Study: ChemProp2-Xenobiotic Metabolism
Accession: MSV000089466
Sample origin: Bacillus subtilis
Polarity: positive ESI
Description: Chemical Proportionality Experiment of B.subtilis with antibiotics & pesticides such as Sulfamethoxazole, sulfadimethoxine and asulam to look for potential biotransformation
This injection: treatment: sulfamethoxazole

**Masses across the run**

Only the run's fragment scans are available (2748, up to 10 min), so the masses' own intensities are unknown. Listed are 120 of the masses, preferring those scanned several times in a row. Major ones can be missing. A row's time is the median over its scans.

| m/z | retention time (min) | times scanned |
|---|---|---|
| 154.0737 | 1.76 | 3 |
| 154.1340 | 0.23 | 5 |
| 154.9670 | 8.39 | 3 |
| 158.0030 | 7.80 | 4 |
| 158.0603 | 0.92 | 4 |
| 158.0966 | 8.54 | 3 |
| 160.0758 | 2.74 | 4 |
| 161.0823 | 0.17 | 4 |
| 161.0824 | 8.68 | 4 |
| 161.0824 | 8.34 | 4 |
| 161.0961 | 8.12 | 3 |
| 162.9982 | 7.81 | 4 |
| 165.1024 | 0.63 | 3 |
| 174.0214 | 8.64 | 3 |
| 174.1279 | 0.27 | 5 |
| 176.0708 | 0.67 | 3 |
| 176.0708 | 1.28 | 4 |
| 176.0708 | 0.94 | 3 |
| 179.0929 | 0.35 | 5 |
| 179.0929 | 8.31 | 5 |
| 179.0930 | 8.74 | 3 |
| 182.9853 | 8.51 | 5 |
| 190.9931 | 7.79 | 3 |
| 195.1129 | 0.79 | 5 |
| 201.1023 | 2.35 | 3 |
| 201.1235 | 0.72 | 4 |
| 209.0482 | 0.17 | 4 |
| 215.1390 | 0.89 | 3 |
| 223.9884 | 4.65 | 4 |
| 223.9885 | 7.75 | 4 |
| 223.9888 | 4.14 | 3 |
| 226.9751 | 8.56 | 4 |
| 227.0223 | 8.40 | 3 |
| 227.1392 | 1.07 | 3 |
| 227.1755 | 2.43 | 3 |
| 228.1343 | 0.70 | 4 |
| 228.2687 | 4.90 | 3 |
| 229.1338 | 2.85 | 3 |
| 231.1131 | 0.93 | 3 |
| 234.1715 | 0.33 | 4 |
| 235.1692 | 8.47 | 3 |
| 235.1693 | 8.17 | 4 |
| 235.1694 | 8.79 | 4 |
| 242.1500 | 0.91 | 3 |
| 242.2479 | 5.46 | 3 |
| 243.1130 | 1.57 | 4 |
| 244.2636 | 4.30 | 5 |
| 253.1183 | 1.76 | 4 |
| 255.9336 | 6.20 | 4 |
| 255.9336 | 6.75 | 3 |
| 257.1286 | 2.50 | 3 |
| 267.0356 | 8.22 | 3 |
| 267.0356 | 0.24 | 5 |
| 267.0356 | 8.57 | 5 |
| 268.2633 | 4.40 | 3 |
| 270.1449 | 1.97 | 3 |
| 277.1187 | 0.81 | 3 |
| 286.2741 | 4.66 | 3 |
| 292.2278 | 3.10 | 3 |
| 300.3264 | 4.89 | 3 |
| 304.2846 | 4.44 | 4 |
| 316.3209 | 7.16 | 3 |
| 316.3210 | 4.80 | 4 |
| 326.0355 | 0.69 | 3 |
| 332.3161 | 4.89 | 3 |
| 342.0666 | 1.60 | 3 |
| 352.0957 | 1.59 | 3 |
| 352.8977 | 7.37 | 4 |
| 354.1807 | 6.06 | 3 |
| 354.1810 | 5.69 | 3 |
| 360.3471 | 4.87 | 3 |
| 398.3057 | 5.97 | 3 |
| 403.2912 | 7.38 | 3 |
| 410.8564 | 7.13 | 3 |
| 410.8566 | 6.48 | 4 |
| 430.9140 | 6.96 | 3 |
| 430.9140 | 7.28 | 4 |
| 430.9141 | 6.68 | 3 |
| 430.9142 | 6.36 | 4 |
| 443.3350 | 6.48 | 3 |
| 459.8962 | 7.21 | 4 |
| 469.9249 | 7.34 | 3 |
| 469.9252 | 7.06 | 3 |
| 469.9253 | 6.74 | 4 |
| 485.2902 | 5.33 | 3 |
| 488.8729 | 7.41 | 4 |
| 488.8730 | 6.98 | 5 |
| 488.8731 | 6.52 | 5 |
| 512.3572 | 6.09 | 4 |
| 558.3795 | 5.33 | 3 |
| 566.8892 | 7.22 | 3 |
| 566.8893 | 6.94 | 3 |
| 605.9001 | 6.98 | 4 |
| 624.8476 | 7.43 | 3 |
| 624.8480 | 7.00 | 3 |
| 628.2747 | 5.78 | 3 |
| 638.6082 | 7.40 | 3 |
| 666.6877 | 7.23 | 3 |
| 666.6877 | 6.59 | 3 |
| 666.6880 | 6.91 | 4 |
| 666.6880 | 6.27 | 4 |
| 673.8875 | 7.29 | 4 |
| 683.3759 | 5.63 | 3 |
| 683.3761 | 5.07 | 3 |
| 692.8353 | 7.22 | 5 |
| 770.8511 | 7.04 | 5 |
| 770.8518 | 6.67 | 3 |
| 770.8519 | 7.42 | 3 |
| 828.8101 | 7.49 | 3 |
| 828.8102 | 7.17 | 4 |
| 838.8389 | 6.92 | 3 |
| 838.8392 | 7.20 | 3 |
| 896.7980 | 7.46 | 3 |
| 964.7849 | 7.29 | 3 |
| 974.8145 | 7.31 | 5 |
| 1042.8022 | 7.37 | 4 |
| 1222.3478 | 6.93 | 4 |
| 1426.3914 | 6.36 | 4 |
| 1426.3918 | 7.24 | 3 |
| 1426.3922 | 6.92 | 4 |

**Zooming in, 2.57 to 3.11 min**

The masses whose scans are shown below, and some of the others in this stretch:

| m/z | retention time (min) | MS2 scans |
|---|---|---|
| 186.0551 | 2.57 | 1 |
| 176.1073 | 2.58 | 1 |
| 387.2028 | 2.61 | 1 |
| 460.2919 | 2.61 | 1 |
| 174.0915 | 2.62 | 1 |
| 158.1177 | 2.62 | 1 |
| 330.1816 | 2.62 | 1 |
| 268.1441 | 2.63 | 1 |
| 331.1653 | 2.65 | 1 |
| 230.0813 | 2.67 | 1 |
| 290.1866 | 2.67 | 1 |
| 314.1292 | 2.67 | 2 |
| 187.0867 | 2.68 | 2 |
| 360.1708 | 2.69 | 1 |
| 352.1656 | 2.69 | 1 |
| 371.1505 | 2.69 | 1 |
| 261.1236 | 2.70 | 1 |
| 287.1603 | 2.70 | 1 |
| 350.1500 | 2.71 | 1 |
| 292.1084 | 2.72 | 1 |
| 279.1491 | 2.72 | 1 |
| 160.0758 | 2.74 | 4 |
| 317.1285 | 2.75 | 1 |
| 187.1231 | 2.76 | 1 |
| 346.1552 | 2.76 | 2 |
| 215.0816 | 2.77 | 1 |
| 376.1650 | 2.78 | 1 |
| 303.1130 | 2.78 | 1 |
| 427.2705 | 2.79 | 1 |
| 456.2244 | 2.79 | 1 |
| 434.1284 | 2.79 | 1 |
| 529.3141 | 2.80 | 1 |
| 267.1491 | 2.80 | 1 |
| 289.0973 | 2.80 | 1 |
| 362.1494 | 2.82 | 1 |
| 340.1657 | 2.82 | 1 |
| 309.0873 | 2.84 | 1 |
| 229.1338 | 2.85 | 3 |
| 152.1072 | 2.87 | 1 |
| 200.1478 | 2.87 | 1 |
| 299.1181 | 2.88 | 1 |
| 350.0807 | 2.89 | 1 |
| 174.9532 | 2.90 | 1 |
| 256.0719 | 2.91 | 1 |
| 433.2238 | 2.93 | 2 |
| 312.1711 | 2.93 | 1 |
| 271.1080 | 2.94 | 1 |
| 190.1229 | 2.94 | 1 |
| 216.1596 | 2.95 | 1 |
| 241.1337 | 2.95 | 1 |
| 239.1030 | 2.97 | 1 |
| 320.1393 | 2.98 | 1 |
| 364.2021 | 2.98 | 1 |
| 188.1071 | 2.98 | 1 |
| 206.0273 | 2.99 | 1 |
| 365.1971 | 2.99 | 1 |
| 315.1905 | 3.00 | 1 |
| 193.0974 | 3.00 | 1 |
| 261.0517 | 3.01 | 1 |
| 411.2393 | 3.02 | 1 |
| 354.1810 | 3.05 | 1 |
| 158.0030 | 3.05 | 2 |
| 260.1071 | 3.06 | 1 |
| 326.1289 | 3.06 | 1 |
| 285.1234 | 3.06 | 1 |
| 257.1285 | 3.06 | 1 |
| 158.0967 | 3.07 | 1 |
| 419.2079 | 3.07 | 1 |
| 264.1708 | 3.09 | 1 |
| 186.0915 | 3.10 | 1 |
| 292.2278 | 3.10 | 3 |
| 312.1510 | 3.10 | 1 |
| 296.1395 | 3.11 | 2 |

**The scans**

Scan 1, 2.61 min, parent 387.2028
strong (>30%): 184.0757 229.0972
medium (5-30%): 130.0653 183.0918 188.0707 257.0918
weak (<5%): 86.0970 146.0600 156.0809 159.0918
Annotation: Formula C20H26N4O4 ([M+H]+), rings plus double bonds: 10. No structure assigned.
Peaks:
  257.0918 = C14H13N2O3+
  229.0972 = C13H13N2O2+
  188.0707 = C11H10NO2+
  184.0757 = C12H10NO+
  183.0918 = C12H11N2+
  146.0600 = C9H8NO+
  130.0653 = C9H8N+
  86.0970 = C5H12N+

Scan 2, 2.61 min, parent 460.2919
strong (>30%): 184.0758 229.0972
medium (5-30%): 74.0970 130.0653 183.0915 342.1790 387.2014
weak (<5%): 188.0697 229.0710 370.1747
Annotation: Fragments with one fitting formula: 130.0653 C9H8N+, 74.0970 C4H12N+. No confident formula. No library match.

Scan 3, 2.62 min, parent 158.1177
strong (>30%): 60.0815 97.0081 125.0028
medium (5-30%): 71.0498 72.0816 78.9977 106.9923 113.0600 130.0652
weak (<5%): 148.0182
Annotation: Ion formula probably C8H16NO2+.

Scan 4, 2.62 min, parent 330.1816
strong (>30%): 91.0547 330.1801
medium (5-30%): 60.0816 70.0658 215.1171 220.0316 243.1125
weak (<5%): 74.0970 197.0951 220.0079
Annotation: Ion formula probably C18H24N3O3+. (p = 0.84).
Peaks:
  330.1801 = C18H24N3O3+ (precursor)
  243.1125 = C14H15N2O2+ (loss of C4H9NO)
  91.0547 = C7H7+
  74.0970 = C4H12N+
  70.0658 = C4H8N+
  60.0816 = C3H10N+

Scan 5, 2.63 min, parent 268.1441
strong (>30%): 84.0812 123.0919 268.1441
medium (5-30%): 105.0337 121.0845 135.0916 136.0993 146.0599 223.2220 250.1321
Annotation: Likely formula C16H17N3O ([M+H]+, ion C16H18N3O+). (p = 0.78).
Peaks:
  268.1441 = C16H18N3O+ (precursor)
  146.0599 = C9H8NO+
  136.0993 = C8H12N2+•
  135.0916 = C8H11N2+
  123.0919 = C7H11N2+
  105.0337 = C7H5O+
  84.0812 = C5H10N+

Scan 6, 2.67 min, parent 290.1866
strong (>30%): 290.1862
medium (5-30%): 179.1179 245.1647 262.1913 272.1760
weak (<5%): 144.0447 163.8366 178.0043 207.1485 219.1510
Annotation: Composition C16H24N3O2+; not identified further. (p = 0.94).
Peaks:
  290.1862 = C16H24N3O2+ (precursor)
  272.1760 = C16H22N3O+ (loss of H2O)
  262.1913 = C15H24N3O+ (loss of CO)
  245.1647 = C15H21N2O+ (loss of CH3NO)
  179.1179 = C10H15N2O+
  144.0447 = C9H6NO+

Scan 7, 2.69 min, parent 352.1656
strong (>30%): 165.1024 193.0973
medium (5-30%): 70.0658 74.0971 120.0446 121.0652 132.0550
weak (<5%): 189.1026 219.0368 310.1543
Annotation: Ion formula probably C20H22N3O3+. This ion alone may not settle the call. (p = 0.60).
Peaks:
  193.0973 = C10H13N2O2+
  165.1024 = C9H13N2O+
  132.0550 = C7H6N3+
  121.0652 = C8H9O+
  120.0446 = C7H6NO+
  74.0971 = C4H12N+
  70.0658 = C4H8N+

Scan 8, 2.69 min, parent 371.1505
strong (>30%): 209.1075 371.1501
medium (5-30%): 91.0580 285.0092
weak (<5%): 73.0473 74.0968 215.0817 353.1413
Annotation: Ion formula probably C22H19N4O2+. (p = 0.58).
Peaks:
  371.1501 = C22H19N4O2+ (precursor)
  215.0817 = C12H11N2O2+
  209.1075 = C14H13N2+

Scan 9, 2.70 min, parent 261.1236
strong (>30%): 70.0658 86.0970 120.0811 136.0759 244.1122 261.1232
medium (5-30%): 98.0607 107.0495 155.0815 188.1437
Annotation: Likely cyclo(tyrosyl-prolyl), O=C1NC(Cc2ccc(O)cc2)C(=O)N2CCCC12 or a close isomer (C14H16N2O3, [M+H]+). (p = 0.88). Class: Carboxylic acids and derivatives.
Peaks:
  261.1232 = C14H17N2O3+ (precursor)
  155.0815 = C7H11N2O2+
  136.0759 = C8H10NO+
  120.0811 = C8H10N+
  107.0495 = C7H7O+
  98.0607 = C5H8NO+
  86.0970 = C5H12N+
  70.0658 = C4H8N+

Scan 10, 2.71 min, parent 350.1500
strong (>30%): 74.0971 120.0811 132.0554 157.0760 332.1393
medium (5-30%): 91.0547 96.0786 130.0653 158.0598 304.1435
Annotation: [M+H]+ of C20H19N3O3; a weak lead is O=C1NC(Cc2ccccc2)C(=O)N2C1CC1(O)c3ccccc3NC21 or something close to it. (p = 0.63).
Peaks:
  332.1393 = C20H18N3O2+ (loss of H2O)
  158.0598 = C10H8NO+
  157.0760 = C10H9N2+
  132.0554 = C7H6N3+
  130.0653 = C9H8N+
  120.0811 = C8H10N+
  91.0547 = C7H7+
  74.0971 = C4H12N+

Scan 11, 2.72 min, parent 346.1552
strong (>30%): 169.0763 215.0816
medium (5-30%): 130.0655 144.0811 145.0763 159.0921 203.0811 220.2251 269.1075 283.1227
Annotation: [M+H]+ of C21H19N3O2; best candidate, uncertain: O=C(O)C1Cc2c([nH]c3ccccc23)C(Cc2c[nH]c3ccccc23)N1. (p = 0.64). Class: Harmala alkaloids.
Chance of each structure for C21H19N3O2 [M+H]+:
  0.64 O=C(O)C1Cc2c([nH]c3ccccc23)C(Cc2c[nH]c3ccccc23)N1
  0.04 O=C(O)C1Cc2c([nH]c3ccccc23)C(Cc2cc3ccccc3[nH]2)N1
  0.32 not listed
Peaks:
  283.1227 = C20H15N2+ (loss of CH5NO2)
  269.1075 = C19H13N2+ (loss of C2H7NO2)
  215.0816 = C12H11N2O2+
  203.0811 = C11H11N2O2+
  169.0763 = C11H9N2+
  159.0921 = C10H11N2+
  145.0763 = C9H9N2+
  144.0811 = C10H10N+
  130.0655 = C9H8N+

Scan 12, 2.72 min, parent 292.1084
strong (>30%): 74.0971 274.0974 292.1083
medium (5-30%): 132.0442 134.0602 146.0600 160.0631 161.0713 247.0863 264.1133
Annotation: Likely formula C17H13N3O2 ([M+H]+, ion C17H14N3O2+). (p = 0.78).
Peaks:
  292.1083 = C17H14N3O2+ (precursor)
  274.0974 = C17H12N3O+ (loss of H2O)
  264.1133 = C16H14N3O+ (loss of CO)
  247.0863 = C16H11N2O+ (loss of CH3NO)
  161.0713 = C9H9N2O+
  160.0631 = C9H8N2O+•
  146.0600 = C9H8NO+
  134.0602 = C8H8NO+
  132.0442 = C8H6NO+

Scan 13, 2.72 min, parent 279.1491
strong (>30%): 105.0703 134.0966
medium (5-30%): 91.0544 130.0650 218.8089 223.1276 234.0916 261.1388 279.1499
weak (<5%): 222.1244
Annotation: [M+H]+ of C18H18N2O, probably 1-(1H-indol-3-yl)-2-(2-phenylethylamino)ethanone, O=C(CNCCc1ccccc1)c1c[nH]c2ccccc12. (p = 0.73). Class: Indoles and derivatives.
Chance of each structure for C18H18N2O [M+H]+:
  0.73 1-(1H-indol-3-yl)-2-(2-phenylethylamino)ethanone, O=C(CNCCc1ccccc1)c1c[nH]c2ccccc12
  0.27 not listed
Peaks:
  279.1499 = C18H19N2O+ (precursor)
  261.1388 = C18H17N2+ (loss of H2O)
  234.0916 = C16H12NO+ (loss of C2H7N)
  134.0966 = C9H12N+ from *CNCCc1ccccc1
  130.0650 = C9H8N+ indolylmethyl (quinolinium)
  105.0703 = C8H9+ from *CCc1ccccc1
  91.0544 = C7H7+ benzyl/tropylium

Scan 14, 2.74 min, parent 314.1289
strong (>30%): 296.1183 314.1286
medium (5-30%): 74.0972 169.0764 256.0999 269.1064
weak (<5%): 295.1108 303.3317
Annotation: Likely formula C20H15N3O ([M+H]+, ion C20H16N3O+). (p = 0.91).
Peaks:
  314.1286 = C20H16N3O+ (precursor)
  296.1183 = C20H14N3+ (loss of H2O)
  169.0764 = C11H9N2+

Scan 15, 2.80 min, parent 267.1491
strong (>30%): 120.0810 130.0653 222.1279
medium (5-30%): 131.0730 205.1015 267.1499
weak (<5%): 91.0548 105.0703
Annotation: Composition C17H19N2O+; not identified further. (p = 0.99).
Peaks:
  267.1499 = C17H19N2O+ (precursor)
  222.1279 = C16H16N+ (loss of CH3NO)
  205.1015 = C16H13+ (loss of CH6N2O)
  130.0653 = C9H8N+
  120.0810 = C8H10N+

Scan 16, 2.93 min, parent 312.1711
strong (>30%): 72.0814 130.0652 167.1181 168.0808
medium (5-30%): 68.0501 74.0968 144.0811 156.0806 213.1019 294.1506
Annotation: Composition C18H22N3O2+; not identified further. A better scan would help confirm this. (p = 0.94).
Peaks:
  213.1019 = C13H13N2O+ (loss of C5H9NO)
  168.0808 = C12H10N+
  167.1181 = C9H15N2O+
  156.0806 = C11H10N+
  144.0811 = C10H10N+
  130.0652 = C9H8N+
  74.0968 = C4H12N+
  72.0814 = C4H10N+
  68.0501 = C4H6N+

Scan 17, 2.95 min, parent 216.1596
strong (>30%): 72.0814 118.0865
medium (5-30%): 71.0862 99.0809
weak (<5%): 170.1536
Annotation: Likely formula C11H21NO3 ([M+H]+, ion C11H22NO3+). (p = 0.99). Class: Carboxylic acids and derivatives.
Peaks:
  118.0865 = C5H12NO2+ (loss of C6H10O)
  99.0809 = C6H11O+
  72.0814 = C4H10N+
  71.0862 = C5H11+

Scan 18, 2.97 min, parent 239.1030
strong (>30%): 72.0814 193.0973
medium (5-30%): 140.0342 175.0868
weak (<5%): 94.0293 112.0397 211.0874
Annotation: Likely formula C11H14N2O4 ([M+H]+, ion C11H15N2O4+). (p = 1.00). Class: Carboxylic acids and derivatives.
Chance of each structure for C11H14N2O4 [M+H]+:
  0.08 CC(C)C(NC(=O)c1cccc(=O)[nH]1)C(=O)O
  0.05 CC(C)C(NC(=O)c1ccc[nH]c1=O)C(=O)O
  0.87 not listed
Peaks:
  193.0973 = C10H13N2O2+ (loss of CH2O2)
  175.0868 = C10H11N2O+ (loss of CH2O2 + H2O)
  140.0342 = C6H6NO3+ (loss of C5H9NO)
  112.0397 = C5H6NO2+
  72.0814 = C4H10N+

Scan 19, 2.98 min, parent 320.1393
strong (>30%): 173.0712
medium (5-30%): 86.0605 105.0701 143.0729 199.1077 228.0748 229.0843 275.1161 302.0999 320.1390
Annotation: Composition C19H18N3O2+; not identified further. (p = 0.94).
Peaks:
  320.1390 = C19H18N3O2+ (precursor)
  229.0843 = C12H11N3O2+•
  173.0712 = C10H9N2O+
  143.0729 = C10H9N+•
  105.0701 = C8H9+
  86.0605 = C4H8NO+

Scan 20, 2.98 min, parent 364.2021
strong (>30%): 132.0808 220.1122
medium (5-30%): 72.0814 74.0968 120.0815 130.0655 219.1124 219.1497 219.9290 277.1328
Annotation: Likely formula C22H25N3O2 ([M+H]+, ion C22H26N3O2+). (p = 0.86).
Peaks:
  220.1122 = C16H14N+
  219.1497 = C13H19N2O+
  219.1124 = C12H15N2O2+
  132.0808 = C9H10N+
  130.0655 = C9H8N+
  120.0815 = C8H10N+
  74.0968 = C4H12N+
  72.0814 = C4H10N+

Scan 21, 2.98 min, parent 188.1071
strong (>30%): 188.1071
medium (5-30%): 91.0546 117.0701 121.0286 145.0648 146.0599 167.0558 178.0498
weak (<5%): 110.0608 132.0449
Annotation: Composition C12H14NO+; not identified further. (p = 0.99).
Peaks:
  188.1071 = C12H14NO+ (precursor)
  146.0599 = C9H8NO+ (loss of C3H6)
  145.0648 = C10H9O+ (loss of C2H5N)
  132.0449 = C8H6NO+ (loss of C4H8)
  117.0701 = C9H9+ (loss of C3H5NO)
  110.0608 = C6H8NO+ (loss of C6H6)
  91.0546 = C7H7+ (loss of C5H7NO)

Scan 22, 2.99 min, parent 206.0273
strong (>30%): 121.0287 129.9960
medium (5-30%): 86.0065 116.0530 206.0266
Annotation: Likely formula C10H7NO2S ([M+H]+, ion C10H8NO2S+). (p = 0.98). Class: Organooxygen compounds.
Chance of each structure for C10H7NO2S [M+H]+:
  0.44 (4-hydroxyphenyl)-(1,3-thiazol-2-yl)methanone, O=C(c1ccc(O)cc1)c1nccs1
  0.32 (2-hydroxyphenyl)-(1,3-thiazol-2-yl)methanone, O=C(c1nccs1)c1ccccc1O
  0.24 not listed
Peaks:
  206.0266 = C10H8NO2S+ (precursor)
  129.9960 = C4H4NO2S+ (loss of C6H4)
  121.0287 = C7H5O2+ (loss of C3H3NS)
  86.0065 = C3H4NS+

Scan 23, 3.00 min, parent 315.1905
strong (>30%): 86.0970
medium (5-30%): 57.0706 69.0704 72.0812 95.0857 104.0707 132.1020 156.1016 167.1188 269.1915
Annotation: Fragments with one fitting formula: 132.1020 C6H14NO2+, 104.0707 C4H10NO2+, 95.0857 C7H11+, 86.0970 C5H12N+, 72.0812 C4H10N+, 69.0704 C5H9+. Often a marker: 86.0970 (leucine or isoleucine immonium); isomers are possible. No confident formula. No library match.

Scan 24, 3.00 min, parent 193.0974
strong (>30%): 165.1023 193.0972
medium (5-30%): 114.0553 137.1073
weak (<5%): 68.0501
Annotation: Composition C10H13N2O2+; not identified further. (p = 0.99).
Peaks:
  193.0972 = C10H13N2O2+ (precursor)
  165.1023 = C9H13N2O+ (loss of CO)
  137.1073 = C8H13N2+ (loss of C2O2)
  114.0553 = C5H8NO2+ (loss of C5H5N)
  68.0501 = C4H6N+

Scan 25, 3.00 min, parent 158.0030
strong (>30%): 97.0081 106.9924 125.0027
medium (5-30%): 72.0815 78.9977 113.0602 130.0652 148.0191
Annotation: No confident formula. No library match.

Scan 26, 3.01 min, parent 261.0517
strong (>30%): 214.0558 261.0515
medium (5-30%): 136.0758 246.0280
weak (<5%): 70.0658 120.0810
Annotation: C13H13N2S2+ fits the precursor's mass; [M+H]+ of C13H12N2S2. Structure not assigned.
Peaks:
  261.0515 = C13H13N2S2+ (precursor)
  246.0280 = C12H10N2S2+•
  214.0558 = C12H10N2S+•
  70.0658 = C4H8N+

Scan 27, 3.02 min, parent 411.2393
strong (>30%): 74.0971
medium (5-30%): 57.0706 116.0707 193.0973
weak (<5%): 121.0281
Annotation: Ion formula probably C23H31N4O3+. This ion alone may not settle the call. (p = 0.53).
Peaks:
  193.0973 = C10H13N2O2+
  121.0281 = C7H5O2+
  116.0707 = C5H10NO2+
  74.0971 = C4H12N+
  57.0706 = C4H9+

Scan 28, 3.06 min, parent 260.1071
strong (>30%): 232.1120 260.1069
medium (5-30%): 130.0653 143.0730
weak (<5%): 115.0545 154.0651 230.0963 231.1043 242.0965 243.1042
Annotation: Likely formula C18H13NO ([M+H]+, ion C18H14NO+). (p = 0.95).
Peaks:
  260.1069 = C18H14NO+ (precursor)
  242.0965 = C18H12N+ (loss of H2O)
  232.1120 = C17H14N+ (loss of CO)
  230.0963 = C17H12N+ (loss of CH2O)
  154.0651 = C11H8N+
  143.0730 = C10H9N+•
  130.0653 = C9H8N+
  115.0545 = C9H7+

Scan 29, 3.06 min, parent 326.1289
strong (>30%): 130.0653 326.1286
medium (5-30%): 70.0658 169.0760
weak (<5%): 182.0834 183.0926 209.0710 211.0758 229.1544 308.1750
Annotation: Ion formula probably C21H16N3O+. (p = 0.51).
Peaks:
  326.1286 = C21H16N3O+ (precursor)
  209.0710 = C13H9N2O+
  169.0760 = C11H9N2+
  130.0653 = C9H8N+

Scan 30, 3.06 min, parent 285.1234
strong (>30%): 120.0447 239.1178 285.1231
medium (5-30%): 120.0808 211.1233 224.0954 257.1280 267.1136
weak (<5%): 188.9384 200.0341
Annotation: Likely formula C16H16N2O3 ([M+H]+, ion C16H17N2O3+). (p = 0.99). Class: Carboxylic acids and derivatives.
Chance of each structure for C16H16N2O3 [M+H]+:
  0.13 Cc1ncccc1C(=O)NC(Cc1ccccc1)C(=O)O
  0.11 2-[(4-aminobenzoyl)amino]-3-phenylpropanoic acid, Nc1ccc(C(=O)NC(Cc2ccccc2)C(=O)O)cc1
  0.76 not listed
Peaks:
  285.1231 = C16H17N2O3+ (precursor)
  267.1136 = C16H15N2O2+ (loss of H2O)
  257.1280 = C15H17N2O2+ (loss of CO)
  239.1178 = C15H15N2O+ (loss of CH2O2)
  224.0954 = C14H12N2O+•
  211.1233 = C14H15N2+ (loss of C2H2O3)
  120.0808 = C8H10N+
  120.0447 = C7H6NO+

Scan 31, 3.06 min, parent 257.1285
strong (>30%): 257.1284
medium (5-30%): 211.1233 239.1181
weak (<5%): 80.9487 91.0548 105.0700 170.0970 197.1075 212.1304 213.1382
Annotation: Composition C15H17N2O2+; not identified further. (p = 0.99).
Peaks:
  257.1284 = C15H17N2O2+ (precursor)
  239.1181 = C15H15N2O+ (loss of H2O)
  213.1382 = C14H17N2+ (loss of CO2)
  212.1304 = C14H16N2+•
  211.1233 = C14H15N2+ (loss of CH2O2)
  197.1075 = C13H13N2+ (loss of C2H4O2)
  170.0970 = C12H12N+ (loss of C3H5NO2)
  105.0700 = C8H9+
  91.0548 = C7H7+

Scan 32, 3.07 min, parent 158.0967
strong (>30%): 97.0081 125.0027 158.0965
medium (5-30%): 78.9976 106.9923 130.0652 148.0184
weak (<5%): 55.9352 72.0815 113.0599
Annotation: Ion formula probably C11H12N+. May be an in-source fragment. Some main peaks are unassigned, so the spectrum may be mixed.

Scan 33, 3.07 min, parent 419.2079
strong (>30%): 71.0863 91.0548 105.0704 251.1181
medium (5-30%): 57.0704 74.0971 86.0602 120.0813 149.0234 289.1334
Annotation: Ion formula probably C24H27N4O3+. (p = 0.65).
Peaks:
  289.1334 = C19H17N2O+
  251.1181 = C16H15N2O+
  149.0234 = C8H5O3+
  120.0813 = C8H10N+
  105.0704 = C8H9+
  91.0548 = C7H7+
  86.0602 = C4H8NO+
  74.0971 = C4H12N+
  71.0863 = C5H11+
  57.0704 = C4H9+

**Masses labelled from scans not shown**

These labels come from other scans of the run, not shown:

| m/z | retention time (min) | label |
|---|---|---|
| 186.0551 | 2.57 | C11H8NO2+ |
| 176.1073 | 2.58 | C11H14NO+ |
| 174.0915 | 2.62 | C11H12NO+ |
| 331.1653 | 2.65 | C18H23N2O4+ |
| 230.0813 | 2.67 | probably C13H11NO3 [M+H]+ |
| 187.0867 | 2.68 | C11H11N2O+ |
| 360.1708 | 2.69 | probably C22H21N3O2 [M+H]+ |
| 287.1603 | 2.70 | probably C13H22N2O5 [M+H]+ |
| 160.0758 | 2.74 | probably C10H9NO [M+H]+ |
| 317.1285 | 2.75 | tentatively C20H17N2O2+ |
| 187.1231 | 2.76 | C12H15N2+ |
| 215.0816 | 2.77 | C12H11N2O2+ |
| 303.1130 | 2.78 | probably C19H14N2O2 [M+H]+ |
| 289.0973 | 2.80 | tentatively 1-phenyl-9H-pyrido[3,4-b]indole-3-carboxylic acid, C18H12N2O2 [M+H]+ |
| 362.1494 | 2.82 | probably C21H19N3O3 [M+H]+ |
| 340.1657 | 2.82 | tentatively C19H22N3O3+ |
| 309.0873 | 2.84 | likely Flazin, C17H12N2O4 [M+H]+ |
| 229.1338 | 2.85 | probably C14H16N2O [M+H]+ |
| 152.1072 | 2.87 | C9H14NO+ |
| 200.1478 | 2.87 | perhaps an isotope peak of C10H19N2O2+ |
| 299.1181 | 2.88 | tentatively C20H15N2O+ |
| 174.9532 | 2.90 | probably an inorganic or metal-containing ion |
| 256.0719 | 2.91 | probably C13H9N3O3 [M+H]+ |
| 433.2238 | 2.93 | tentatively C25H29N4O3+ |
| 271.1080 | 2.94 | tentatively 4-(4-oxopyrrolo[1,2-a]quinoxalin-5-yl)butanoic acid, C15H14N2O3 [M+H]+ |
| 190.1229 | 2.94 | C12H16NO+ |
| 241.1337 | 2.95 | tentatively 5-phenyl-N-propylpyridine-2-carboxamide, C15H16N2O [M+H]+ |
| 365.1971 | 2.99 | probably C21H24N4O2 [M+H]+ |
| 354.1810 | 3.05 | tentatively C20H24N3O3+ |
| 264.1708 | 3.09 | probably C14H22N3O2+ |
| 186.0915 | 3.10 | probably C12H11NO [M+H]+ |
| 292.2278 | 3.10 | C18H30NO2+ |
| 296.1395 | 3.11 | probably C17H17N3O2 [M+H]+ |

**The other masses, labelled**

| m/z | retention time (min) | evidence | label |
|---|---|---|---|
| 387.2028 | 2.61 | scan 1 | probably C20H26N4O4 [M+H]+ |
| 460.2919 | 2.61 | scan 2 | not assigned |
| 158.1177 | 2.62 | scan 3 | tentatively C8H16NO2+ |
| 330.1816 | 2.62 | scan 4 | tentatively C18H24N3O3+ |
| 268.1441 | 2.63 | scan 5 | probably C16H17N3O [M+H]+ |
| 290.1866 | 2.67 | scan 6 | C16H24N3O2+ |
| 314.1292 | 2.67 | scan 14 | probably C20H15N3O [M+H]+ |
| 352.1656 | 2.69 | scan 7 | tentatively C20H22N3O3+ |
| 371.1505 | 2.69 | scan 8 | tentatively C22H19N4O2+ |
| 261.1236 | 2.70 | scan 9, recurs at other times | likely cyclo(tyrosyl-prolyl) or an isomer, C14H16N2O3 [M+H]+ (perhaps background, or a peak's tail) |
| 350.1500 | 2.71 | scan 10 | tentatively O=C1NC(Cc2ccccc2)C(=O)N2C1CC1(O)c3ccccc3NC21 or an isomer, C20H19N3O3 [M+H]+ |
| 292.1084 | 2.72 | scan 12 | probably C17H13N3O2 [M+H]+ |
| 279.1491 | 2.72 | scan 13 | likely 1-(1H-indol-3-yl)-2-(2-phenylethylamino)ethanone, C18H18N2O [M+H]+ |
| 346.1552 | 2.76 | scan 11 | tentatively O=C(O)C1Cc2c([nH]c3ccccc23)C(Cc2c[nH]c3ccccc23)N1, C21H19N3O2 [M+H]+ |
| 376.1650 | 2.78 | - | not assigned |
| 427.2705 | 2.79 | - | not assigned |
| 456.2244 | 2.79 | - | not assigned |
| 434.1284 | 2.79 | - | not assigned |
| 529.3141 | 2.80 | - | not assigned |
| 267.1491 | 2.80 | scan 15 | C17H19N2O+ |
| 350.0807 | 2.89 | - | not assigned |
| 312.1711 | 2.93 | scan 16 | probably C18H22N3O2+ |
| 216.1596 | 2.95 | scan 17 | probably C11H21NO3 [M+H]+ |
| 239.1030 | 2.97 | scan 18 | probably C11H14N2O4 [M+H]+ |
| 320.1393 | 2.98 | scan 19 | C19H18N3O2+ |
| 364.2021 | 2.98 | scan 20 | probably C22H25N3O2 [M+H]+ |
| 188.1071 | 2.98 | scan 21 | C12H14NO+ |
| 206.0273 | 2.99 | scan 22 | probably C10H7NO2S [M+H]+ |
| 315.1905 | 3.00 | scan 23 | not assigned |
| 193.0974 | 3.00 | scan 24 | C10H13N2O2+ |
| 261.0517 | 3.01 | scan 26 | probably C13H12N2S2 [M+H]+ |
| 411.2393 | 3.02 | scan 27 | tentatively C23H31N4O3+ |
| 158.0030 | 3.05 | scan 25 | not assigned |
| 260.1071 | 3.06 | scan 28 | probably C18H13NO [M+H]+ |
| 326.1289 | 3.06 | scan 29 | tentatively C21H16N3O+ |
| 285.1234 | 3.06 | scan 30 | probably C16H16N2O3 [M+H]+ |
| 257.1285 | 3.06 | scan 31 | C15H17N2O2+ |
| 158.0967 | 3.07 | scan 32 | tentatively C11H12N+ (the spectrum may be mixed) |
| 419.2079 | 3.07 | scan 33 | tentatively C24H27N4O3+ |
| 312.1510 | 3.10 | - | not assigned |